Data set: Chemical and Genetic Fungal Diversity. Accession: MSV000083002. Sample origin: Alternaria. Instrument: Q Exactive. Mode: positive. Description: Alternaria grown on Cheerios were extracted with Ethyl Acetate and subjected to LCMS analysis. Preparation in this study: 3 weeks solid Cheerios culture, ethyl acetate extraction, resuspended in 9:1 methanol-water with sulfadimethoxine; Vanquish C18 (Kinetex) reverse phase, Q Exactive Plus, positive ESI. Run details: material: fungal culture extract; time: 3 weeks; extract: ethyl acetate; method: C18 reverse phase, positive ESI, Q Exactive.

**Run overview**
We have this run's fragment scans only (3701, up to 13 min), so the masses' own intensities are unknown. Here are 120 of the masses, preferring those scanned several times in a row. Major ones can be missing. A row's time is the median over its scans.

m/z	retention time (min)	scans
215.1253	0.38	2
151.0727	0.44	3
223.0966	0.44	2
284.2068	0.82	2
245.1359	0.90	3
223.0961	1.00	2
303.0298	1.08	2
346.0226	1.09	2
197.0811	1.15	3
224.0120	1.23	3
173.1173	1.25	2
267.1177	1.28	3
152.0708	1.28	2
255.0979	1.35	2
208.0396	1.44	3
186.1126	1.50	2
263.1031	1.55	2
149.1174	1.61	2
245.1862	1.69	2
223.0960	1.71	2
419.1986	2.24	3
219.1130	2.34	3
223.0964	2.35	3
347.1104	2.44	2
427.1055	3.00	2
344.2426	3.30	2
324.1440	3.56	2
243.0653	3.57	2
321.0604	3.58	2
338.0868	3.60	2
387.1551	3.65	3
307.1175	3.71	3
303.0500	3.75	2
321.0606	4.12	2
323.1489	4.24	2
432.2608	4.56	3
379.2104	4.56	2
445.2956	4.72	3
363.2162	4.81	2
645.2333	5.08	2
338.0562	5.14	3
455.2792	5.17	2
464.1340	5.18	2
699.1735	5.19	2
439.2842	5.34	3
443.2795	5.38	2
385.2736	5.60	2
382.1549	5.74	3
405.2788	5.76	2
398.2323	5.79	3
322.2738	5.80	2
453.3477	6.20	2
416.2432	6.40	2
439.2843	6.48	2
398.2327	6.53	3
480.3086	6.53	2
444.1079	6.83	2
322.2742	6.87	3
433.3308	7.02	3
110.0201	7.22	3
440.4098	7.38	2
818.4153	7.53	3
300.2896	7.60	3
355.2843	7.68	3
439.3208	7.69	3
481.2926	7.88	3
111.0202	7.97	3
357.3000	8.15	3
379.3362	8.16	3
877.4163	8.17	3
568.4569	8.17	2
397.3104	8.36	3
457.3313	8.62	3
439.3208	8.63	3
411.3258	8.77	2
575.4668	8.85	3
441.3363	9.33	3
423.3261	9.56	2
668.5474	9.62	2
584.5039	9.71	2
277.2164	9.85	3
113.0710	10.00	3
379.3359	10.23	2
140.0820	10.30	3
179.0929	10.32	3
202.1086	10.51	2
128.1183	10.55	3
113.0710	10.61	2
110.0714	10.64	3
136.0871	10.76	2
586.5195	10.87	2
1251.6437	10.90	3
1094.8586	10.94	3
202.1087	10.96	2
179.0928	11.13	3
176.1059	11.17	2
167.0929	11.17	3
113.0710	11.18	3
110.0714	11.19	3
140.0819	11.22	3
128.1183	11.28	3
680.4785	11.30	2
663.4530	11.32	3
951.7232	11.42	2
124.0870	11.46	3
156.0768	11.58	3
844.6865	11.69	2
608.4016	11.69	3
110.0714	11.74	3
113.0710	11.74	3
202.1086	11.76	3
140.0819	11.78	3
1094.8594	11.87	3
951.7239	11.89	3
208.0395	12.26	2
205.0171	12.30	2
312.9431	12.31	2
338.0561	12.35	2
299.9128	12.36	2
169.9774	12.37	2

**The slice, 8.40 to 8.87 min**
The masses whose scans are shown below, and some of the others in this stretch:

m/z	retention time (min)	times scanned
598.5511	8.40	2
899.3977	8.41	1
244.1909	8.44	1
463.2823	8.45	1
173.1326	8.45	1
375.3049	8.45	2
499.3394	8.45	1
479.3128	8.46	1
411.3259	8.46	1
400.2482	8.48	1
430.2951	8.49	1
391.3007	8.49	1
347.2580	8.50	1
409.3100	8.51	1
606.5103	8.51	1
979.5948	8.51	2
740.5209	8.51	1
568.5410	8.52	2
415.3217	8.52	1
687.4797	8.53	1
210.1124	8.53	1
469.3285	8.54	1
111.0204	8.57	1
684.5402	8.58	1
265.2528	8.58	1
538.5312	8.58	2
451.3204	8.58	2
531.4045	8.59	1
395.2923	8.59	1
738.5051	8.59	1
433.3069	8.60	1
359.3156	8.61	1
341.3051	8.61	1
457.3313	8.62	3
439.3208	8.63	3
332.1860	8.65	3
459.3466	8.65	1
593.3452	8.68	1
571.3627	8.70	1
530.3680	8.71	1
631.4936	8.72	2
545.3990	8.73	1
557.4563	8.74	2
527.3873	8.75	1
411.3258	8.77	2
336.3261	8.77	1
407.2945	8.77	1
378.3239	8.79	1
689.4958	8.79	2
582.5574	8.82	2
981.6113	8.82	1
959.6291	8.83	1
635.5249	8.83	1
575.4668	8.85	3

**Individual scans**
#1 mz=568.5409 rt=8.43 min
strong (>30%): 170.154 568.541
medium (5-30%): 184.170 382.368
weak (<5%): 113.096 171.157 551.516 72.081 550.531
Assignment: Formula C34H69N3O3 ([M+H]+), rings plus double bonds: 2. No structure assigned.
Peak formulas, by exact mass: 113.096: C7H13O+; 170.154: C10H20NO+; 184.170: C11H22NO+; 382.368: C24H48NO2+; 568.541: C34H70N3O3+ precursor

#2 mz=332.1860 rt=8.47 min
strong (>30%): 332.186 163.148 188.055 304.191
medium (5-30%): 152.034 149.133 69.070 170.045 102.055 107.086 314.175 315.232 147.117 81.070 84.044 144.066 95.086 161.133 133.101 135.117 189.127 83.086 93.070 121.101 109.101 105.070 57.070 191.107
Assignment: Ion formula C19H26NO4+; adduct and structure open.
Peak formulas, by exact mass: 57.070: C4H9+; 69.070: C5H9+; 81.070: C6H9+; 83.086: C6H11+; 84.044: C4H6NO+; 93.070: C7H9+; 95.086: C7H11+; 102.055: C4H8NO2+; 105.070: C8H9+; 107.086: C8H11+; 109.101: C8H13+; 133.101: C10H13+; 135.117: C10H15+; 144.066: C6H10NO3+; 147.117: C11H15+; 149.133: C11H17+; 152.034: C7H6NO3+; 161.133: C12H17+; 163.148: C12H19+; 170.045: C7H8NO4+; 189.127: C13H17O+; 191.107: C12H15O2+; 304.191: C18H26NO3+ (loss of CO); 314.175: C19H24NO3+ (loss of H2O); 332.186: C19H26NO4+ precursor

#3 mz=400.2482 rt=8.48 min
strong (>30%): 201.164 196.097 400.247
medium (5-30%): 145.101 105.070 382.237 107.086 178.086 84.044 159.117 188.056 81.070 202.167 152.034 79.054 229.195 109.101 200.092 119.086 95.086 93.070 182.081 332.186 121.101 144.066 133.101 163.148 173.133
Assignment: Level 3: C24H33NO4 | [M+H]+ | Altersetin or isomer | CC=CC=CC1C=CC2CC(C)CCC2C1(C)C(O)=C1C(=O)C(C(C)O)N=C1O Ambiguous: CC=CC=CC1C=CC2CC(C)CCC2C1(C)C(=O)c1c(O)[nH]c(C(C)O)c1O fits too.
Peak formulas, by exact mass: 79.054: C6H7+; 81.070: C6H9+; 84.044: C4H6NO+; 93.070: C7H9+; 95.086: C7H11+; 105.070: C8H9+; 107.086: C8H11+; 109.101: C8H13+; 119.086: C9H11+; 133.101: C10H13+; 145.101: C11H13+; 152.034: C7H6NO3+; 159.117: C12H15+; 163.148: C12H19+; 173.133: C13H17+; 178.086: C10H12NO2+; 182.081: C9H12NO3+; 196.097: C10H14NO3+; 201.164: C15H21+; 332.186: C19H26NO4+ (loss of C5H8); 382.237: C24H32NO3+ (loss of H2O); 400.247: C24H34NO4+ precursor

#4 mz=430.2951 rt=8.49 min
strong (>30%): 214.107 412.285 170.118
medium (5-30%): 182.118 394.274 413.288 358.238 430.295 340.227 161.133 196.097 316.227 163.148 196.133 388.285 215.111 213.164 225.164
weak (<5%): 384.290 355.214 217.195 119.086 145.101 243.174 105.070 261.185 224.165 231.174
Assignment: Level 2: C26H39NO4 | [M+H]+ | CCC(C)c1c(O)c(C(=O)C2C3C(C)CC(C)CC3C=CC2C2(C)OC2C)c(O)n1C.
Peak formulas, by exact mass: 105.070: C8H9+; 119.086: C9H11+; 145.101: C11H13+; 161.133: C12H17+; 163.148: C12H19+; 170.118: C9H16NO2+ (piece *c1c(O)c(C(C)CC)n(C)c1O); 182.118: C10H16NO2+; 196.097: C10H14NO3+ (piece *C(=O)c1c(O)c(C(C)CC)n(C)c1O); 196.133: C11H18NO2+; 213.164: C16H21+; 214.107: C10H16NO4+; 217.195: C16H25+; 224.165: C13H22NO2+; 225.164: C17H21+; 231.174: C16H23O+; 243.174: C17H23O+; 261.185: C17H25O2+ (piece *C(=O)C1C2C(C)CC(C)CC2C=CC1C1(C)OC1C); 316.227: C20H30NO2+; 340.227: C22H30NO2+ (loss of C4H10O2); 358.238: C22H32NO3+ (piece *C1C=CC2CC(C)CC(C)C2C1C(=O)c1c(O)c(C(C)CC)n(C)c1O); 384.290: C25H38NO2+ (loss of CH2O2); 388.285: C24H38NO3+ (loss of C2H2O); 394.274: C26H36NO2+ (loss of 2 H2O); 412.285: C26H38NO3+ (loss of H2O); 430.295: C26H40NO4+ precursor

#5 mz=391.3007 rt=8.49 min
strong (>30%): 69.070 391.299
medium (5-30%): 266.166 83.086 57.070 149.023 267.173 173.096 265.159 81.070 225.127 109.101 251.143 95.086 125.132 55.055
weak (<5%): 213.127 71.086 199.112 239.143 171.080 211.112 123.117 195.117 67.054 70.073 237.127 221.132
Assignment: Tentative formulas, best first: C28H39O+, score 0.80. If C28H39O+: peaks explained: 265.159 C19H21O+, 251.143 C18H19O+, 225.127 C16H17O+, 213.127 C15H17O+, 173.096 C12H13O+, 125.132 C9H17+, 109.101 C8H13+, 95.086 C7H11+, 83.086 C6H11+, 81.070 C6H9+, 71.086 C5H11+, 69.070 C5H9+, 57.070 C4H9+, 55.055 C4H7+. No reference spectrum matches.

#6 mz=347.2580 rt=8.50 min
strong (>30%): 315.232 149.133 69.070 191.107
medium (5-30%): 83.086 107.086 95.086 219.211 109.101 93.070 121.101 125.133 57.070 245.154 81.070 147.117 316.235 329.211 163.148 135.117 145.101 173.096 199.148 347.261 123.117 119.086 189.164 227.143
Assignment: Ion C22H35O3+, likely [M+H]+ of C22H34O3; structure open.
Chance of each structure for C22H34O3 [M+H]+: Volemolide, COC12CCC3(C)C(CCC3C(C)C=CC(C)C(C)C)C1=CC(=O)O2, p=0.43; COC(=O)C1=CC(=O)CCC2(C)C1CCC2C(C)C=CC(C)C(C)C, p=0.06; Demethylincisterol A5, CC(=CC(C)C1CCC2C3=CC(=O)OC3(O)CCC21C)C(C)C(C)C, p=0.04; not listed, p=0.47
Peak formulas, by exact mass: 57.070: C4H9+; 69.070: C5H9+; 81.070: C6H9+; 83.086: C6H11+; 93.070: C7H9+; 95.086: C7H11+; 107.086: C8H11+; 109.101: C8H13+; 119.086: C9H11+; 123.117: C9H15+; 125.133: C9H17+; 135.117: C10H15+; 145.101: C11H13+; 147.117: C11H15+; 149.133: C11H17+; 163.148: C12H19+; 173.096: C12H13O+; 189.164: C14H21+; 191.107: C12H15O2+; 199.148: C15H19+; 219.211: C16H27+; 245.154: C16H21O2+; 315.232: C21H31O2+ (loss of CH4O); 347.261: C22H35O3+ precursor

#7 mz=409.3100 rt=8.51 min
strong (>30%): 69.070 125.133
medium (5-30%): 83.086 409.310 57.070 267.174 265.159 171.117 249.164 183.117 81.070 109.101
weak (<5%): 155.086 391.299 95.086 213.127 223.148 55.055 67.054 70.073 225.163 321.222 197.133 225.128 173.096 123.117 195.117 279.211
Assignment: Ion formula C28H41O2+; adduct and structure open.
Peak formulas, by exact mass: 57.070: C4H9+; 69.070: C5H9+; 81.070: C6H9+; 83.086: C6H11+; 95.086: C7H11+; 109.101: C8H13+; 125.133: C9H17+; 155.086: C12H11+; 171.117: C13H15+; 183.117: C14H15+; 249.164: C19H21+; 265.159: C19H21O+; 267.174: C19H23O+; 391.299: C28H39O+ (loss of H2O); 409.310: C28H41O2+ precursor

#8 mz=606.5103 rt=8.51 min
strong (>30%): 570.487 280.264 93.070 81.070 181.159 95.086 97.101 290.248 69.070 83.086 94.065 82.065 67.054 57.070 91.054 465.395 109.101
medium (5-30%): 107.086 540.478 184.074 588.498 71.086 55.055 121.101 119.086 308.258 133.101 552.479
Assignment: Tentative composition C37H68NO5+.
Peak formulas, by exact mass: 55.055: C4H7+; 57.070: C4H9+; 67.054: C5H7+; 69.070: C5H9+; 71.086: C5H11+; 81.070: C6H9+; 82.065: C5H8N+; 83.086: C6H11+; 91.054: C7H7+; 93.070: C7H9+; 94.065: C6H8N+; 95.086: C7H11+; 97.101: C7H13+; 107.086: C8H11+; 109.101: C8H13+; 119.086: C9H11+; 133.101: C10H13+; 181.159: C12H21O+; 280.264: C18H34NO+; 290.248: C19H32NO+; 308.258: C19H34NO2+; 465.395: C29H53O4+; 540.478: C36H62NO2+; 552.479: C37H62NO2+ (loss of 3 H2O); 570.487: C37H64NO3+ (loss of 2 H2O); 588.498: C37H66NO4+ (loss of H2O)

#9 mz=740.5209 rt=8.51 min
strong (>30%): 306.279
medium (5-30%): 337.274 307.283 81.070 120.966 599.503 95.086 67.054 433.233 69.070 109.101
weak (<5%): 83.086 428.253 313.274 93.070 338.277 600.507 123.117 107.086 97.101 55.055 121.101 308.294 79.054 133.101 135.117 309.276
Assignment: Ion C41H75NO8P+, likely [M+H]+ of C41H74NO8P; structure open. Likely class: Glycerophospholipids.
Peak formulas, by exact mass: 67.054: C5H7+; 69.070: C5H9+; 81.070: C6H9+; 83.086: C6H11+; 93.070: C7H9+; 95.086: C7H11+; 109.101: C8H13+; 306.279: C20H36NO+; 313.274: C19H37O3+; 337.274: C21H37O3+; 599.503: C39H67O4+

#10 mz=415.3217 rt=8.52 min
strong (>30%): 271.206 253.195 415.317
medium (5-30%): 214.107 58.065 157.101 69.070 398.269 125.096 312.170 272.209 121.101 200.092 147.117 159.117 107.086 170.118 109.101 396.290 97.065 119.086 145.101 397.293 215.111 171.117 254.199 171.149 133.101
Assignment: [M+H]+ of C27H42O3; best candidate, uncertain: diosgenin, CC1CCC2(OC1)OC1CC3C4CC=C5CC(O)CCC5(C)C4CCC3(C)C1C2C.
Chance of each structure for C27H42O3 [M+H]+: diosgenin, CC1CCC2(OC1)OC1CC3C4CC=C5CC(O)CCC5(C)C4CCC3(C)C1C2C, p=0.53; CC1CCC2(OC1)OC1CC3C4CC(O)C5CC=CCC5(C)C4CCC3(C)C1C2C, p=0.05; Pseudodiosgenin, CC1=C(CCC(C)CO)OC2CC3C4CC=C5CC(O)CCC5(C)C4CCC3(C)C12, p=0.04; not listed, p=0.38
Peak formulas, by exact mass: 69.070: C5H9+; 97.065: C6H9O+; 107.086: C8H11+; 109.101: C8H13+; 119.086: C9H11+; 125.096: C8H13O+; 133.101: C10H13+; 145.101: C11H13+; 147.117: C11H15+; 157.101: C12H13+; 159.117: C12H15+; 171.117: C13H15+; 253.195: C19H25+; 271.206: C19H27O+; 415.317: C27H43O3+ precursor

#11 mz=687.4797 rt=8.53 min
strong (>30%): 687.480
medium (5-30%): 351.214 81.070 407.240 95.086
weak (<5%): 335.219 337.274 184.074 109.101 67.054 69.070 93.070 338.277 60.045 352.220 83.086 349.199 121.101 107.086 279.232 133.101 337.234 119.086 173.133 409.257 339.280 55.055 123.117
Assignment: Small ions: 173.133 C13H17+, 133.101 C10H13+, 123.117 C9H15+, 119.086 C9H11+, 109.101 C8H13+, 107.086 C8H11+, 95.086 C7H11+, 93.070 C7H9+, 83.086 C6H11+, 81.070 C6H9+, 69.070 C5H9+, 67.054 C5H7+, 60.045 C2H6NO+, 55.055 C4H7+. No confident formula. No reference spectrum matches.

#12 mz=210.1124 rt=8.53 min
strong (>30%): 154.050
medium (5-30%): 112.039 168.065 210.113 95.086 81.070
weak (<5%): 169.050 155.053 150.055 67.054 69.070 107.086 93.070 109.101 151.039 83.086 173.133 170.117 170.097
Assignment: Ion C11H16NO3+, likely [M+H]+ of C11H15NO3; structure open.
Peak formulas, by exact mass: 81.070: C6H9+; 95.086: C7H11+; 112.039: C5H6NO2+ (loss of C6H10O); 150.055: C8H8NO2+ (loss of C3H8O); 154.050: C7H8NO3+ (loss of C4H8); 168.065: C8H10NO3+ (loss of C3H6); 210.113: C11H16NO3+ precursor

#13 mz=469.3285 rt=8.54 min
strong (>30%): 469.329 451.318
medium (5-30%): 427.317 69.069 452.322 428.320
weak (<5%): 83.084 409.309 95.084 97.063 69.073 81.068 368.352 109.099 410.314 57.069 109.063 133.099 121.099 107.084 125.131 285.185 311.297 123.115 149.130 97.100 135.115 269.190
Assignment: Tentative composition C28H46NaO4+.
Peak formulas, by exact mass: 57.069: C4H9+; 97.063: C4H10NaO+; 109.063: C5H10NaO+; 409.309: C28H41O2+; 451.318: C28H44NaO3+ (loss of H2O); 469.329: C28H46NaO4+ precursor

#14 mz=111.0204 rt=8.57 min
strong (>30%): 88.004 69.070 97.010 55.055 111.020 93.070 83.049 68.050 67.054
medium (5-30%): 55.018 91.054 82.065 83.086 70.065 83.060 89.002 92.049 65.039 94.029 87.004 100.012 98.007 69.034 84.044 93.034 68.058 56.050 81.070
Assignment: Small ions: 55.018 C3H3O+. No confident formula. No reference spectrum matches.

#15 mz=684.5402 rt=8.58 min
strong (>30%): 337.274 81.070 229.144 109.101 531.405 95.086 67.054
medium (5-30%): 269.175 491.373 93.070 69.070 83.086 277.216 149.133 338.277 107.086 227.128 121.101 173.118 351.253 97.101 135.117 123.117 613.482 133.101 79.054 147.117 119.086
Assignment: Tentative composition C39H74NO8+. This scan alone may not settle the call.
Peak formulas, by exact mass: 67.054: C5H7+; 69.070: C5H9+; 79.054: C6H7+; 81.070: C6H9+; 83.086: C6H11+; 93.070: C7H9+; 95.086: C7H11+; 97.101: C7H13+; 107.086: C8H11+; 109.101: C8H13+; 119.086: C9H11+; 123.117: C9H15+; 133.101: C10H13+; 135.117: C10H15+; 147.117: C11H15+; 149.133: C11H17+; 173.118: C9H17O3+; 227.128: C12H19O4+; 229.144: C12H21O4+; 269.175: C15H25O4+; 277.216: C18H29O2+; 337.274: C21H37O3+; 351.253: C21H35O4+; 613.482: C39H65O5+

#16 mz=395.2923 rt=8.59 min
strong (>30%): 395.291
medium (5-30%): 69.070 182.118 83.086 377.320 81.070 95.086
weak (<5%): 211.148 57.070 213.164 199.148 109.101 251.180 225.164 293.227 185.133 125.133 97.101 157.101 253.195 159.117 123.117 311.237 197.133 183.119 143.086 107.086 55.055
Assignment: Ion C25H40NaO2+, likely [M+Na]+ of C25H40O2; structure open. This ion alone may not settle the call.
Peak formulas, by exact mass: 55.055: C4H7+; 57.070: C4H9+; 69.070: C5H9+; 81.070: C6H9+; 83.086: C6H11+; 95.086: C7H11+; 97.101: C7H13+; 107.086: C8H11+; 109.101: C8H13+; 123.117: C9H15+; 125.133: C9H17+; 143.086: C11H11+; 157.101: C12H13+; 159.117: C12H15+; 185.133: C14H17+; 197.133: C15H17+; 199.148: C15H19+; 211.148: C16H19+; 213.164: C16H21+; 225.164: C17H21+; 253.195: C19H25+; 293.227: C22H29+; 311.237: C22H31O+; 395.291: C25H40NaO2+ precursor

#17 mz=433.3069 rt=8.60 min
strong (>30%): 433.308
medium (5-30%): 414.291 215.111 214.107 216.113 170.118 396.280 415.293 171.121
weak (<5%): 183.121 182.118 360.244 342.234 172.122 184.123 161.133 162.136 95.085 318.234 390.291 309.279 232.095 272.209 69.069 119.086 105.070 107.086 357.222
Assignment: Tentative composition C25H41N2O4+. This ion alone may not settle the call.

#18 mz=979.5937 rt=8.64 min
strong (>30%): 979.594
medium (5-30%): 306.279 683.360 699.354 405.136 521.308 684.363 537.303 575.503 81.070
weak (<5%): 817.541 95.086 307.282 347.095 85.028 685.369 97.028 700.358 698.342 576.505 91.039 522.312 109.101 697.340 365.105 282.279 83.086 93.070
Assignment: Precursor loses C6H10O5 to 817.541. Small ions: 109.101 C8H13+, 97.028 C5H5O2+, 95.086 C7H11+, 93.070 C7H9+, 91.039 C3H7O3+, 85.028 C4H5O2+, 83.086 C6H11+, 81.070 C6H9+. No confident formula. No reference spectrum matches.

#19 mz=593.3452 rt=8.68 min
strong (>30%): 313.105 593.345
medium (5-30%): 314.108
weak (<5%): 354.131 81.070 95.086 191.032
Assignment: Ion C34H50NaO7+, likely [M+Na]+ of C34H50O7; structure open.
Peak formulas, by exact mass: 313.105: C16H18NaO5+; 593.345: C34H50NaO7+ precursor

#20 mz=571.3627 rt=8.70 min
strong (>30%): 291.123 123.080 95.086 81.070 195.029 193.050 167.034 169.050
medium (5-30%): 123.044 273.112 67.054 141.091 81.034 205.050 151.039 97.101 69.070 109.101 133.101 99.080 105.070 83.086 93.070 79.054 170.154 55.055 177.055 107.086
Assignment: Appears at about the same time as scan 19, and the two masses fit one molecule, C34H50O7, as [M+Na]+ there and [M+H]+ here. The ion is then C34H51O7+.
Peak formulas, by exact mass: 55.055: C4H7+; 67.054: C5H7+; 69.070: C5H9+; 79.054: C6H7+; 81.034: C5H5O+; 81.070: C6H9+; 83.086: C6H11+; 93.070: C7H9+; 95.086: C7H11+; 97.101: C7H13+; 99.080: C6H11O+; 105.070: C8H9+; 107.086: C8H11+; 109.101: C8H13+; 123.044: C7H7O2+; 123.080: C8H11O+; 133.101: C10H13+; 141.091: C8H13O2+; 151.039: C8H7O3+; 167.034: C8H7O4+; 169.050: C8H9O4+; 177.055: C10H9O3+; 193.050: C10H9O4+; 195.029: C9H7O5+; 205.050: C11H9O4+; 273.112: C16H17O4+; 291.123: C16H19O5+

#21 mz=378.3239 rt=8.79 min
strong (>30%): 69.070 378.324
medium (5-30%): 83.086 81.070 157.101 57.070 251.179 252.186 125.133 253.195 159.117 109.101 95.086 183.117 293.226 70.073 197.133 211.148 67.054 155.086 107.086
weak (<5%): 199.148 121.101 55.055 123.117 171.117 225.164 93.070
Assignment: Tentative composition C28H41+. The selected precursor is its M+1 isotope peak.

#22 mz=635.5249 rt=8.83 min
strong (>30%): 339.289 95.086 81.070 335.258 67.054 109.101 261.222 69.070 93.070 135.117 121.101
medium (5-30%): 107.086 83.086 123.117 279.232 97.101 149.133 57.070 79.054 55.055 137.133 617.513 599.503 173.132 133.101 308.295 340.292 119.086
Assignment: Tentative composition C39H71O6+.
Peak formulas, by exact mass: 55.055: C4H7+; 57.070: C4H9+; 67.054: C5H7+; 69.070: C5H9+; 79.054: C6H7+; 81.070: C6H9+; 83.086: C6H11+; 93.070: C7H9+; 95.086: C7H11+; 97.101: C7H13+; 107.086: C8H11+; 109.101: C8H13+; 119.086: C9H11+; 123.117: C9H15+; 133.101: C10H13+; 135.117: C10H15+; 137.133: C10H17+; 149.133: C11H17+; 173.132: C13H17+; 261.222: C18H29O+; 279.232: C18H31O2+; 335.258: C21H35O3+; 339.289: C21H39O3+; 599.503: C39H67O4+ (loss of 2 H2O); 617.513: C39H69O5+ (loss of H2O)

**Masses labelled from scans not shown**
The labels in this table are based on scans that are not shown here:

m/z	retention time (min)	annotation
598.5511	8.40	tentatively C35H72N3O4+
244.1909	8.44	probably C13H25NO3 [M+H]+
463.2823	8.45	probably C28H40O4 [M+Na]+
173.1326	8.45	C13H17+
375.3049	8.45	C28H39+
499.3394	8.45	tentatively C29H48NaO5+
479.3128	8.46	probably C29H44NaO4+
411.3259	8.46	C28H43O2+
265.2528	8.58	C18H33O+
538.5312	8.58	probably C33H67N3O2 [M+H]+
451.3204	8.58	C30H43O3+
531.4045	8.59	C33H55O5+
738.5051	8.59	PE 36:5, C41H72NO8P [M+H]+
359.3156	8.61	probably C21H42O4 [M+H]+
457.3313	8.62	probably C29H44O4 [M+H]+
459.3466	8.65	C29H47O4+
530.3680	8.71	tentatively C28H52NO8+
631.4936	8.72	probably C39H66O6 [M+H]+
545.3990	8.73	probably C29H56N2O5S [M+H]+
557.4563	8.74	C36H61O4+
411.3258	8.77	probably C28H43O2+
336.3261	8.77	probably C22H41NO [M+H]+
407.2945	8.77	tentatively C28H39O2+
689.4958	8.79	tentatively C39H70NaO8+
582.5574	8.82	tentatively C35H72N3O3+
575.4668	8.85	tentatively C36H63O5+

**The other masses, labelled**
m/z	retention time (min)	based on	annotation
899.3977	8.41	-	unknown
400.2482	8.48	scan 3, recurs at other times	tentatively Altersetin or an isomer, C24H33NO4 [M+H]+ (perhaps background, or a peak's tail)
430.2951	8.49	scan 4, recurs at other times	putatively CCC(C)c1c(O)c(C(=O)C2C3C(C)CC(C)CC3C=CC2C2(C)OC2C)c(O)n1C, C26H39NO4 [M+H]+ (perhaps background, or a peak's tail)
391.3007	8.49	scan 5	unknown
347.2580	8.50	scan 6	probably C22H34O3 [M+H]+
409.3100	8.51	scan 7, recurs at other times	C28H41O2+ (perhaps background, or a peak's tail)
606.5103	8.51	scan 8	tentatively C37H68NO5+
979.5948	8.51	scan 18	unknown
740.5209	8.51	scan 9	probably C41H74NO8P [M+H]+
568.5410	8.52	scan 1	probably C34H69N3O3 [M+H]+
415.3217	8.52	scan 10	tentatively diosgenin, C27H42O3 [M+H]+
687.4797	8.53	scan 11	unknown
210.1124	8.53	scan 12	probably C11H15NO3 [M+H]+
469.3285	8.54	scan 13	tentatively C28H46NaO4+
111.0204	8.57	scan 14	unknown
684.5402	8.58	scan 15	tentatively C39H74NO8+
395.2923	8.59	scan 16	probably C25H40O2 [M+Na]+
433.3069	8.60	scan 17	tentatively C25H41N2O4+
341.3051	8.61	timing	probably [M+H-H2O]+ of the molecule that gives 359.3156 (C21H42O4)
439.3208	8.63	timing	probably [M+H-H2O]+ of the molecule that gives 457.3313 (C29H44O4)
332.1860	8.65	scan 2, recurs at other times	C19H26NO4+ (perhaps background, or a peak's tail)
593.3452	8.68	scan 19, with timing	probably [M+Na]+ of the molecule that gives 571.3627 (C34H50O7)
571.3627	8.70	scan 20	probably C34H50O7 [M+H]+
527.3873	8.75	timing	probably [M+H-H2O]+ of the molecule that gives 545.3990 (C29H56N2O5S)
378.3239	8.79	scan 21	perhaps an isotope peak of C28H41+
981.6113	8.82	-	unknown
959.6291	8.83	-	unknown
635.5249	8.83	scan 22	tentatively C39H71O6+

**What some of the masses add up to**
- At 8.61 min, 2 masses probably come from one molecule, C21H42O4: 359.3156 [M+H]+ and 341.3051 [M+H-H2O]+.
- At 8.62 min, 2 masses probably come from one molecule, C29H44O4: 457.3313 [M+H]+ and 439.3208 [M+H-H2O]+.
- At 8.70 min, 2 masses probably come from one molecule, C34H50O7: 571.3627 [M+H]+ and 593.3452 [M+Na]+.
- At 8.73 min, 2 masses probably come from one molecule, C29H56N2O5S: 545.3990 [M+H]+ and 527.3873 [M+H-H2O]+.